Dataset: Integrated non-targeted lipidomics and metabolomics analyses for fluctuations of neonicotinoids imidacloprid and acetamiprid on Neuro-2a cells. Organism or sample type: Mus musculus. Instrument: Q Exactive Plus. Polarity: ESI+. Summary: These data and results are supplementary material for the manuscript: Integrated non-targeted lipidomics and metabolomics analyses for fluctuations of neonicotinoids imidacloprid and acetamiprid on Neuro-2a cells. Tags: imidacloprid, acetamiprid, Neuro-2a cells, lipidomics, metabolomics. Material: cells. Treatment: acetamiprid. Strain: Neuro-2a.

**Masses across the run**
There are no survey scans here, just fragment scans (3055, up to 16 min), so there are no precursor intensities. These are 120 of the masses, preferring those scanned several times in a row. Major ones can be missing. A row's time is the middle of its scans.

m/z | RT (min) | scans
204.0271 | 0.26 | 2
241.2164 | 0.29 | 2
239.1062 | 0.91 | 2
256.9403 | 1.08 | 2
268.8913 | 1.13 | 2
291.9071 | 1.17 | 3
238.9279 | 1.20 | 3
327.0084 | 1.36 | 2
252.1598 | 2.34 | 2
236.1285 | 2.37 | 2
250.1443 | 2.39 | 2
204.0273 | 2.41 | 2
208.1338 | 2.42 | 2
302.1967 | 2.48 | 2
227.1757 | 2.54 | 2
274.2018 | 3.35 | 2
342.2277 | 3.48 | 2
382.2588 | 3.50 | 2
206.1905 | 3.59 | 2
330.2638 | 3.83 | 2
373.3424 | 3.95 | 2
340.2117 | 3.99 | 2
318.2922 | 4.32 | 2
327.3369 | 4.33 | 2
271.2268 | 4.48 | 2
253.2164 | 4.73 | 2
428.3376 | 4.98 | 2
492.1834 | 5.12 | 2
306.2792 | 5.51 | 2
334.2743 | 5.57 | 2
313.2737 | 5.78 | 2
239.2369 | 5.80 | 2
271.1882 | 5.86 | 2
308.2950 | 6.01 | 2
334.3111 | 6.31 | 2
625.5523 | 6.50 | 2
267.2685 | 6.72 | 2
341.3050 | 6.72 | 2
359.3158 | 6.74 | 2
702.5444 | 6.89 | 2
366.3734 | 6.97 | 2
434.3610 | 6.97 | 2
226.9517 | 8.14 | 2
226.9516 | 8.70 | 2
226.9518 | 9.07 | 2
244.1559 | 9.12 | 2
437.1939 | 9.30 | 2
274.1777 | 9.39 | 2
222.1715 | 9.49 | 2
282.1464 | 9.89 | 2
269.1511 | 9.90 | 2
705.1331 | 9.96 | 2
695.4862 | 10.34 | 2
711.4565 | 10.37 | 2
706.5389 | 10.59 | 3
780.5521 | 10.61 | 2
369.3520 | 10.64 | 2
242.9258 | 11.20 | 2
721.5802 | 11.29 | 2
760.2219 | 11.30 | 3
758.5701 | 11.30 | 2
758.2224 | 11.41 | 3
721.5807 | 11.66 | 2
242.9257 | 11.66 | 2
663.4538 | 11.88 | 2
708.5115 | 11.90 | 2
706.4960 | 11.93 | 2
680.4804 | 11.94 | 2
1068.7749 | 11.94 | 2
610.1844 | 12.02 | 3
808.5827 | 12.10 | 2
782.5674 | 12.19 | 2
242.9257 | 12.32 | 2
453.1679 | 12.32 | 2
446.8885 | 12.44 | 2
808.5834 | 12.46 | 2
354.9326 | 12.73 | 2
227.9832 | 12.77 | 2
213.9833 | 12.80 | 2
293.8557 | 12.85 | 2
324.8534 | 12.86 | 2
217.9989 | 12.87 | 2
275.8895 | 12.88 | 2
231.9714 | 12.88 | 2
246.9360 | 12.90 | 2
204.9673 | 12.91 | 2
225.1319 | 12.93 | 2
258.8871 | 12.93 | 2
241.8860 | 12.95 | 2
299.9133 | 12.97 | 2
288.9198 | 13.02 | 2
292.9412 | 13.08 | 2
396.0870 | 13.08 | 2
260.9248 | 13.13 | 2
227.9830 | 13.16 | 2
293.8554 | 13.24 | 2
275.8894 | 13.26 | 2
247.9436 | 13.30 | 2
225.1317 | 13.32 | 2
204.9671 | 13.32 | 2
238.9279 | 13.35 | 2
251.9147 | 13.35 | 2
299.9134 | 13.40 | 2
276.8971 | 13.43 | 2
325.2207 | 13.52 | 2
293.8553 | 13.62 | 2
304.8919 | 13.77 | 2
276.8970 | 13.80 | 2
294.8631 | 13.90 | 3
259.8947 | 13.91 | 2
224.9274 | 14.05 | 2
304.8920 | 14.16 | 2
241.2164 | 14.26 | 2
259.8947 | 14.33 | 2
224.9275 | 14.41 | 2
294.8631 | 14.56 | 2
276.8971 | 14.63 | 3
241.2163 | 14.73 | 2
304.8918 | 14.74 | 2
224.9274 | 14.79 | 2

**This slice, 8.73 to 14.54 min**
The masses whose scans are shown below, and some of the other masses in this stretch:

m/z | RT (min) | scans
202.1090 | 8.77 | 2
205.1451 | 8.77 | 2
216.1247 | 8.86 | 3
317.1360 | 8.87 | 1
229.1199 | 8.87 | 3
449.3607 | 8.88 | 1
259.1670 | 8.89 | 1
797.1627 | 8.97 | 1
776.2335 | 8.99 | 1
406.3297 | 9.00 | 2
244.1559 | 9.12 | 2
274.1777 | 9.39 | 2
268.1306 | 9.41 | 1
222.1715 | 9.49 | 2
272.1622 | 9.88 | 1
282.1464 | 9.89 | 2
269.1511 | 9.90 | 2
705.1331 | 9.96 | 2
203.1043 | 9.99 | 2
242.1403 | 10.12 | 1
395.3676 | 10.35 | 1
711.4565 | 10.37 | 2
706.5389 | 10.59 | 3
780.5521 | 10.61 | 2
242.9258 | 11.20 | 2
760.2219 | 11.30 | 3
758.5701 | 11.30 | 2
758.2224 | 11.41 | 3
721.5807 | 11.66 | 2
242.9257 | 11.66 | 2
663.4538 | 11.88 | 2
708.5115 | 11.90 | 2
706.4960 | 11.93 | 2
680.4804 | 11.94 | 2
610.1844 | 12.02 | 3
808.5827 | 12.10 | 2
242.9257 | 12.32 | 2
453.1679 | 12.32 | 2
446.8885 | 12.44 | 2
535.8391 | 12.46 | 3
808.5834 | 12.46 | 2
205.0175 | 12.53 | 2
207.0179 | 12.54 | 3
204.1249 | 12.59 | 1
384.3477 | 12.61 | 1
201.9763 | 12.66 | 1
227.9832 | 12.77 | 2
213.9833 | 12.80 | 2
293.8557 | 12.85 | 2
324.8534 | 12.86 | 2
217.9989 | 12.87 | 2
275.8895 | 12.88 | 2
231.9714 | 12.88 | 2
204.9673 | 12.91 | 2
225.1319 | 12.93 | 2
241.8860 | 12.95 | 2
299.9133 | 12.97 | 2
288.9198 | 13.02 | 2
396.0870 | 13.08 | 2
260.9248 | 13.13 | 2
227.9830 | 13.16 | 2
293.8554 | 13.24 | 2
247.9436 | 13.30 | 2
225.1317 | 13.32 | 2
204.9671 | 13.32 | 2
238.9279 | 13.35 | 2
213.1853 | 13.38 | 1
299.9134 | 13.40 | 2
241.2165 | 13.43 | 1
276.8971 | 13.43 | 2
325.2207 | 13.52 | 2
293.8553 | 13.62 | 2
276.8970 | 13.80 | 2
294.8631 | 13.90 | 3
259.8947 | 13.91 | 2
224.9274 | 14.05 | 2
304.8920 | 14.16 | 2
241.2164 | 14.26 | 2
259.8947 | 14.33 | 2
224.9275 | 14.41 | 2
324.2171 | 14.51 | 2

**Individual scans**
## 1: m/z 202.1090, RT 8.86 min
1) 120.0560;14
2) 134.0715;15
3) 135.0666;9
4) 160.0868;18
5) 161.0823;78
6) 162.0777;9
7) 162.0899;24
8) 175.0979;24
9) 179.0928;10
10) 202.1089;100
Composition C10H12N5+; not identified further. A better scan would help confirm this.
Fragment ions:
120.0560: C6H6N3+
134.0715: C7H8N3+
135.0666: C6H7N4+
160.0868: C9H10N3+
161.0823: C8H9N4+
162.0777: C7H8N5+
162.0899: C8H10N4+•
175.0979: C9H11N4+
202.1089: precursor

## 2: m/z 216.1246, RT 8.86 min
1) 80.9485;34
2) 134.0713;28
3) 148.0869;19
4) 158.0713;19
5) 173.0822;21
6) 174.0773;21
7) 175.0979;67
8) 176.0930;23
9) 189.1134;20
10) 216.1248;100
Best ion formula, uncertain: C11H14N5+.
Fragment ions:
134.0713: C7H8N3+
148.0869: C8H10N3+
158.0713: C9H8N3+
173.0822: C9H9N4+
174.0773: C8H8N5+
175.0979: C9H11N4+
176.0930: C8H10N5+
189.1134: C10H13N4+
216.1248: precursor

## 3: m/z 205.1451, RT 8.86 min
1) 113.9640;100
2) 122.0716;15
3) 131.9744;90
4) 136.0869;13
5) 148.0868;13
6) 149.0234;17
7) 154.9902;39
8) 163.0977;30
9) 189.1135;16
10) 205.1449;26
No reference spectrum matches. Formula: undetermined. Losses from the precursor: C3H6 to 163.0977. By mass alone: 148.0868 C8H10N3+, 136.0869 C7H10N3+, 122.0716 C6H8N3+.

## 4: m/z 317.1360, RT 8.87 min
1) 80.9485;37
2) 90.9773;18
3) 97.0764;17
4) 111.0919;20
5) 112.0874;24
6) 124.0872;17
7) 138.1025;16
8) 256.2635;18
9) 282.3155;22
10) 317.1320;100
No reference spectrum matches. Formula: undetermined. By mass alone: 138.1025 C7H12N3+, 124.0872 C6H10N3+, 112.0874 C5H10N3+, 111.0919 C6H11N2+, 97.0764 C5H9N2+.

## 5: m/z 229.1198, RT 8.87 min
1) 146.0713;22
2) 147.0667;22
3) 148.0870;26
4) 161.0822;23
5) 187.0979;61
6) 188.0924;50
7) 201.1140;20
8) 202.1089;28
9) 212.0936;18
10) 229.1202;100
Best ion formula, uncertain: C11H13N6+. This spectrum alone may not be enough to confirm it.
Fragment ions:
146.0713: C8H8N3+
147.0667: C7H7N4+
148.0870: C8H10N3+
161.0822: C8H9N4+
187.0979: C10H11N4+
202.1089: C10H12N5+
212.0936: C11H10N5+
229.1202: precursor

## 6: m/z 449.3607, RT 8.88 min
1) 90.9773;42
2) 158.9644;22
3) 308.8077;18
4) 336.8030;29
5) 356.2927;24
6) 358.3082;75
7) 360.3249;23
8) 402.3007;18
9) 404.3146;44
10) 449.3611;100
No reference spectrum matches. Formula: undetermined.

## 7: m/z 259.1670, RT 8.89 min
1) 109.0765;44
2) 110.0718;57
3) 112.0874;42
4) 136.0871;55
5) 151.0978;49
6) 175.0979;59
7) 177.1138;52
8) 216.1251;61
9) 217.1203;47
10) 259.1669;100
Best ion formula, uncertain: C13H19N6+. This ion alone may not settle the call.
Fragment ions:
109.0765: C6H9N2+
110.0718: C5H8N3+
112.0874: C5H10N3+
136.0871: C7H10N3+
151.0978: C7H11N4+
175.0979: C9H11N4+
216.1251: C11H14N5+
217.1203: C10H13N6+
259.1669: precursor

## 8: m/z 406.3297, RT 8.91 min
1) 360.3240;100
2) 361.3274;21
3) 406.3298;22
Best ion formula, uncertain: C23H45NNaO3+. A better scan would help confirm this.
Fragment ions:
360.3240: C22H43NNaO+
406.3298: precursor
Possible structures for C23H45NO3 [M+Na]+ (probability):
Serinolamide A, CCCCCCCCCCCCCC=CCCC(=O)N(C)C(CO)COC: 0.21
11-(dodecanoylamino)undecanoic acid, CCCCCCCCCCCC(=O)NCCCCCCCCCCC(=O)O: 0.03
something else: 0.76

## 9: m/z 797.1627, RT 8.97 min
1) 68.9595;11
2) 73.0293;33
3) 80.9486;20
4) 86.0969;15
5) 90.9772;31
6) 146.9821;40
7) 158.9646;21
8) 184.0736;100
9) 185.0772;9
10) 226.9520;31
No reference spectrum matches. Formula: undetermined. By mass alone: 86.0969 C5H12N+, 73.0293 C3H5O2+.

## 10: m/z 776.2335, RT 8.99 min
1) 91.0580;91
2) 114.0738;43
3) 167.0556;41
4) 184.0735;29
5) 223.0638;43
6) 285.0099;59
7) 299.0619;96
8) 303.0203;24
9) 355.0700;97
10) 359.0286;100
Reads as siloxane background ion.

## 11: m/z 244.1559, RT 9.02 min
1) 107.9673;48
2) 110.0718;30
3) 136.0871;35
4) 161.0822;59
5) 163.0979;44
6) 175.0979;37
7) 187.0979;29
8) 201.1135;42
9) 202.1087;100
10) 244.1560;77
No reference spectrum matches. Formula: undetermined. Losses from the precursor: C3H6 to 202.1087. By mass alone: 136.0871 C7H10N3+, 110.0718 C5H8N3+.

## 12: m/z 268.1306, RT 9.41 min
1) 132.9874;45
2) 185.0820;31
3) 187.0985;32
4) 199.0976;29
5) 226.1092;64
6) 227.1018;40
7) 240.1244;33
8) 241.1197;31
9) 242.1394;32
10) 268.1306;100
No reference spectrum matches. Formula: undetermined. Losses from the precursor: HCN to 241.1197.

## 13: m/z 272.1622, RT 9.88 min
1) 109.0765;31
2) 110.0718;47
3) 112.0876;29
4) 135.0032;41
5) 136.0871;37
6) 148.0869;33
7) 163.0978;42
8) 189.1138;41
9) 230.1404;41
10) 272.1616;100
Best ion formula, uncertain: C13H18N7+. This ion alone may not settle the call.
Fragment ions:
109.0765: C6H9N2+
110.0718: C5H8N3+
112.0876: C5H10N3+
136.0871: C7H10N3+
148.0869: C8H10N3+
163.0978: C8H11N4+
189.1138: C10H13N4+
230.1404: C12H16N5+
272.1616: precursor

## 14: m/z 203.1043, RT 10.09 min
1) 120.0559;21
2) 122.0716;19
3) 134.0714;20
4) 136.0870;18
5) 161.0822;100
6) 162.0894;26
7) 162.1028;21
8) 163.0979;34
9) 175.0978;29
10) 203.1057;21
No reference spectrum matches. Formula candidates: C9H11N6+, score 0.22. By mass alone: 162.1028 C9H12N3+, 136.0870 C7H10N3+, 134.0714 C7H8N3+, 122.0716 C6H8N3+, 120.0559 C6H6N3+.

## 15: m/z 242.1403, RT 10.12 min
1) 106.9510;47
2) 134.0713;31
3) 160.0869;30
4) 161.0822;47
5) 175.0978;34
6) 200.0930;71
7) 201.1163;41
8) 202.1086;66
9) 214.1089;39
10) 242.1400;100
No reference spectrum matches. Formula candidates: C13H16N5+, score 0.58. Top candidate: [M+H]+ of C13H15N5. If C13H16N5+: fragment formulas: 214.1089 C11H12N5+, 202.1086 C10H12N5+, 200.0930 C10H10N5+, 175.0978 C9H11N4+, 161.0822 C8H9N4+, 160.0869 C9H10N3+, 134.0713 C7H8N3+. Losses from the precursor: C2H4 to 214.1089, C3H6 to 200.0930.

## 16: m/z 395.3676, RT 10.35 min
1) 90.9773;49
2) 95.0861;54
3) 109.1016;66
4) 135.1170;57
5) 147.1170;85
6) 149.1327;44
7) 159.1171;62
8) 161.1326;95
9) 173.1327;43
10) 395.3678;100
Best ion formula, uncertain: C29H47+. Likely class: Steroids and steroid derivatives.
Fragment ions:
95.0861: C7H11+
109.1016: C8H13+
135.1170: C10H15+
147.1170: C11H15+
149.1327: C11H17+
159.1171: C12H15+
161.1326: C12H17+
173.1327: C13H17+
395.3678: precursor

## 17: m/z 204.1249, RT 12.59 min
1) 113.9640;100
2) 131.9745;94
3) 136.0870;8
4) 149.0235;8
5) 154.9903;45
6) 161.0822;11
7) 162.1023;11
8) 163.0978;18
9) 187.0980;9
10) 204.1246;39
Best ion formula, uncertain: C10H14N5+. This spectrum alone may not be enough to confirm it. Much of the strong signal is not assigned to this ion.

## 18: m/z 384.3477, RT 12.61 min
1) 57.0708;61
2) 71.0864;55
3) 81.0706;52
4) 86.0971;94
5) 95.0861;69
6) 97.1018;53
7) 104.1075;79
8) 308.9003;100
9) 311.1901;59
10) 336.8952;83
Composition C23H46NO3+; not identified further.
Fragment ions:
57.0708: C4H9+
71.0864: C5H11+
81.0706: C6H9+
95.0861: C7H11+
97.1018: C7H13+

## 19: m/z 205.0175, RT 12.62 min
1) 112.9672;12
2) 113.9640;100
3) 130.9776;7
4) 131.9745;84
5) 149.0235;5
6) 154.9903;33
Reads as iron adduct ion (FeC7H9N4+).

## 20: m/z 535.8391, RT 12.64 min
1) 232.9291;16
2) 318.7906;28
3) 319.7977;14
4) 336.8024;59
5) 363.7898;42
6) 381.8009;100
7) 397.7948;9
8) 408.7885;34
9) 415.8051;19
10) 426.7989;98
Reads as inorganic or metal-containing ion.

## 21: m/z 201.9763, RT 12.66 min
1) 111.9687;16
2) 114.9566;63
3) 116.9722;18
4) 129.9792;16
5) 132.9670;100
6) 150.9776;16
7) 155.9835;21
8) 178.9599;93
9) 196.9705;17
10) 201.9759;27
Reads as inorganic or metal-containing ion.

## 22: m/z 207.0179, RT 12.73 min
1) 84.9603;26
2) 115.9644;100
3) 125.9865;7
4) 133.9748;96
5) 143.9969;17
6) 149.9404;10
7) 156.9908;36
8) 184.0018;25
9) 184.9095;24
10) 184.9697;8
Reads as inorganic or metal-containing ion.

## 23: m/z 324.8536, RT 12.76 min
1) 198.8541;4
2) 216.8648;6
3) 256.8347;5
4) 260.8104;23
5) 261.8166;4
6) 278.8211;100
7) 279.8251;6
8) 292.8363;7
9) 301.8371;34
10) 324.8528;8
Reads as inorganic or metal-containing ion.

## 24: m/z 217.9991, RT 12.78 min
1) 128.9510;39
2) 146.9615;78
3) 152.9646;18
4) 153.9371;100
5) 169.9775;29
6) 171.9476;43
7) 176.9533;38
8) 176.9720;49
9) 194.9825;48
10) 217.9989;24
Reads as inorganic or metal-containing ion.

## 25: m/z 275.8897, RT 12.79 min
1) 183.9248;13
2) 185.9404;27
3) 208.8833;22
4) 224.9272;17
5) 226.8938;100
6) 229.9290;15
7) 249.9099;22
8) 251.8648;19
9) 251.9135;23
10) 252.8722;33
Reads as inorganic or metal-containing ion.

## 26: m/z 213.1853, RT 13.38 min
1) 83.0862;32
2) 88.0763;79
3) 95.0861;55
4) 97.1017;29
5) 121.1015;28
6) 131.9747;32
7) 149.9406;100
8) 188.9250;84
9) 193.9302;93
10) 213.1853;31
Composition C13H25O2+; not identified further.

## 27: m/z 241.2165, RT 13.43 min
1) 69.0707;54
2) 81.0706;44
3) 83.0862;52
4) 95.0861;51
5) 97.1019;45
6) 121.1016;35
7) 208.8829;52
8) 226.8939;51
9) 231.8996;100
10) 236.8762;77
Composition C15H29O2+; not identified further.
Fragment ions:
69.0707: C5H9+
81.0706: C6H9+
83.0862: C6H11+
95.0861: C7H11+
97.1019: C7H13+
121.1016: C9H13+

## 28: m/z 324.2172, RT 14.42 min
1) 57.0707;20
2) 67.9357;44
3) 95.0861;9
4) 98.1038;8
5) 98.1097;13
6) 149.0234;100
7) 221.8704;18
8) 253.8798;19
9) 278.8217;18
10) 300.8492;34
Likely formula C18H26O4 ([M+NH4]+, ion C18H30NO4+).

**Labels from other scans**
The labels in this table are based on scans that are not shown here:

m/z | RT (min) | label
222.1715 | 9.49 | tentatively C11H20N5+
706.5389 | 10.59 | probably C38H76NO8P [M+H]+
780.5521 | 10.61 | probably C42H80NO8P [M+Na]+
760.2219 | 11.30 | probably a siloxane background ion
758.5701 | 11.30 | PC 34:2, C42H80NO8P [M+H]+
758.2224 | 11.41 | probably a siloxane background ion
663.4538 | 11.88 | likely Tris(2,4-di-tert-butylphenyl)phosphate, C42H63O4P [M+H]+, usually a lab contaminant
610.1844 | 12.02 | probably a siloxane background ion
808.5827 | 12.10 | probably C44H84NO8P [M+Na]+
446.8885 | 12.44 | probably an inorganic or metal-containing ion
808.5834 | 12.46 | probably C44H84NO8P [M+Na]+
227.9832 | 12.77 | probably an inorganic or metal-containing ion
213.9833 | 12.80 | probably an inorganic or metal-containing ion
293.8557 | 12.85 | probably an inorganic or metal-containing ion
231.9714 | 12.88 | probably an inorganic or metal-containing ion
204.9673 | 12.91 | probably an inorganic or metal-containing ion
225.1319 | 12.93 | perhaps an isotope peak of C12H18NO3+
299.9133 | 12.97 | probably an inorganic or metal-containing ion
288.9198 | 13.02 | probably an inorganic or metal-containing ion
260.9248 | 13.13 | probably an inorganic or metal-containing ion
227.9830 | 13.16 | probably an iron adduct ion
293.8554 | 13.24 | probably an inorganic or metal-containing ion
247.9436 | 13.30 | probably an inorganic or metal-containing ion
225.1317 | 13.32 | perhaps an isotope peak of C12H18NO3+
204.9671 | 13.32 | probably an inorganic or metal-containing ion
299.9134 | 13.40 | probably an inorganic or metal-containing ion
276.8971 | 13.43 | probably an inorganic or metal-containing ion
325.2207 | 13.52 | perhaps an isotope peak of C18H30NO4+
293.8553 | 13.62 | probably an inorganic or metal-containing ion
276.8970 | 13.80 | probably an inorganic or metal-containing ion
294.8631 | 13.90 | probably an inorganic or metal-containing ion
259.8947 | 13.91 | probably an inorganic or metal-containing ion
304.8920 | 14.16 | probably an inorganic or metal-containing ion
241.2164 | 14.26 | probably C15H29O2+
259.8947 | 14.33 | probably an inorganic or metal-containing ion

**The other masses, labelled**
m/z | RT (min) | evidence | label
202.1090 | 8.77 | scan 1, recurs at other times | probably C10H12N5+ (perhaps background, or a peak's tail)
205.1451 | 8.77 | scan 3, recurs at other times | not assigned (perhaps background, or a peak's tail)
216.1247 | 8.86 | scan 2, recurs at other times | tentatively C11H14N5+ (perhaps background, or a peak's tail)
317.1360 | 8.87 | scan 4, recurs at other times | not assigned (perhaps background, or a peak's tail)
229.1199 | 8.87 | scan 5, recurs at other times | tentatively C11H13N6+ (perhaps background, or a peak's tail)
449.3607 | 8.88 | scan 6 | not assigned
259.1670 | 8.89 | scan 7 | tentatively C13H19N6+
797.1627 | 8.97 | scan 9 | not assigned
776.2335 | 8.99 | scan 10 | probably a siloxane background ion
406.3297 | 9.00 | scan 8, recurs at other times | tentatively C23H45NNaO3+ (perhaps background, or a peak's tail)
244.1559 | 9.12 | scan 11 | not assigned
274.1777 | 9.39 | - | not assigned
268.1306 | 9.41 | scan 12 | not assigned
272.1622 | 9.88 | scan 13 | tentatively C13H18N7+
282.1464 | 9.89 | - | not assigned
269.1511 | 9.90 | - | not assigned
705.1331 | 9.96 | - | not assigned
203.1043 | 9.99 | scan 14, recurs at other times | not assigned (perhaps background, or a peak's tail)
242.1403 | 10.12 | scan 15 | not assigned
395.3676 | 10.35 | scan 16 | tentatively C29H47+
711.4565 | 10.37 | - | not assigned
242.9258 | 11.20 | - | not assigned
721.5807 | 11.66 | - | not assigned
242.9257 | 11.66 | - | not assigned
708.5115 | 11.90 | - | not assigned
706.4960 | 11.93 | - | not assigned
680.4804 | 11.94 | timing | probably [M+NH4]+ of the molecule that gives 663.4538 (likely Tris(2,4-di-tert-butylphenyl)phosphate), usually a lab contaminant
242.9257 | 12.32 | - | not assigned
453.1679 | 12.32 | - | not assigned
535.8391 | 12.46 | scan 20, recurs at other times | probably an inorganic or metal-containing ion (perhaps background, or a peak's tail)
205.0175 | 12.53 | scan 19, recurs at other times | probably an iron adduct ion (perhaps background, or a peak's tail)
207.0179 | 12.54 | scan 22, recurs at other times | probably an inorganic or metal-containing ion (perhaps background, or a peak's tail)
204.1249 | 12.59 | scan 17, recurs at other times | tentatively C10H14N5+ (the spectrum may be mixed) (perhaps background, or a peak's tail)
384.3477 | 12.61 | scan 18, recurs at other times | C23H46NO3+ (perhaps background, or a peak's tail)
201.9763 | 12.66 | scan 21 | probably an inorganic or metal-containing ion
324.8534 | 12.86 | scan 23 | probably an inorganic or metal-containing ion
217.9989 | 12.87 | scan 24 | probably an inorganic or metal-containing ion
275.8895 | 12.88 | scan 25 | probably an inorganic or metal-containing ion
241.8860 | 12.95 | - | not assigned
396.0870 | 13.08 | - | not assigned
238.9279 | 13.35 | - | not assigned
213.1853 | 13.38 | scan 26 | probably C13H25O2+
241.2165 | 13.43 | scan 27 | C15H29O2+
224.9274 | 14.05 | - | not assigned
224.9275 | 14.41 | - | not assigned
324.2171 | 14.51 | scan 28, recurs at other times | probably C18H26O4 [M+NH4]+ (perhaps background, or a peak's tail)

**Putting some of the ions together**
- At 11.88 min, 2 masses probably come from one molecule, likely Tris(2,4-di-tert-butylphenyl)phosphate (C42H63O4P), usually a lab contaminant: 663.4538 [M+H]+ and 680.4804 [M+NH4]+.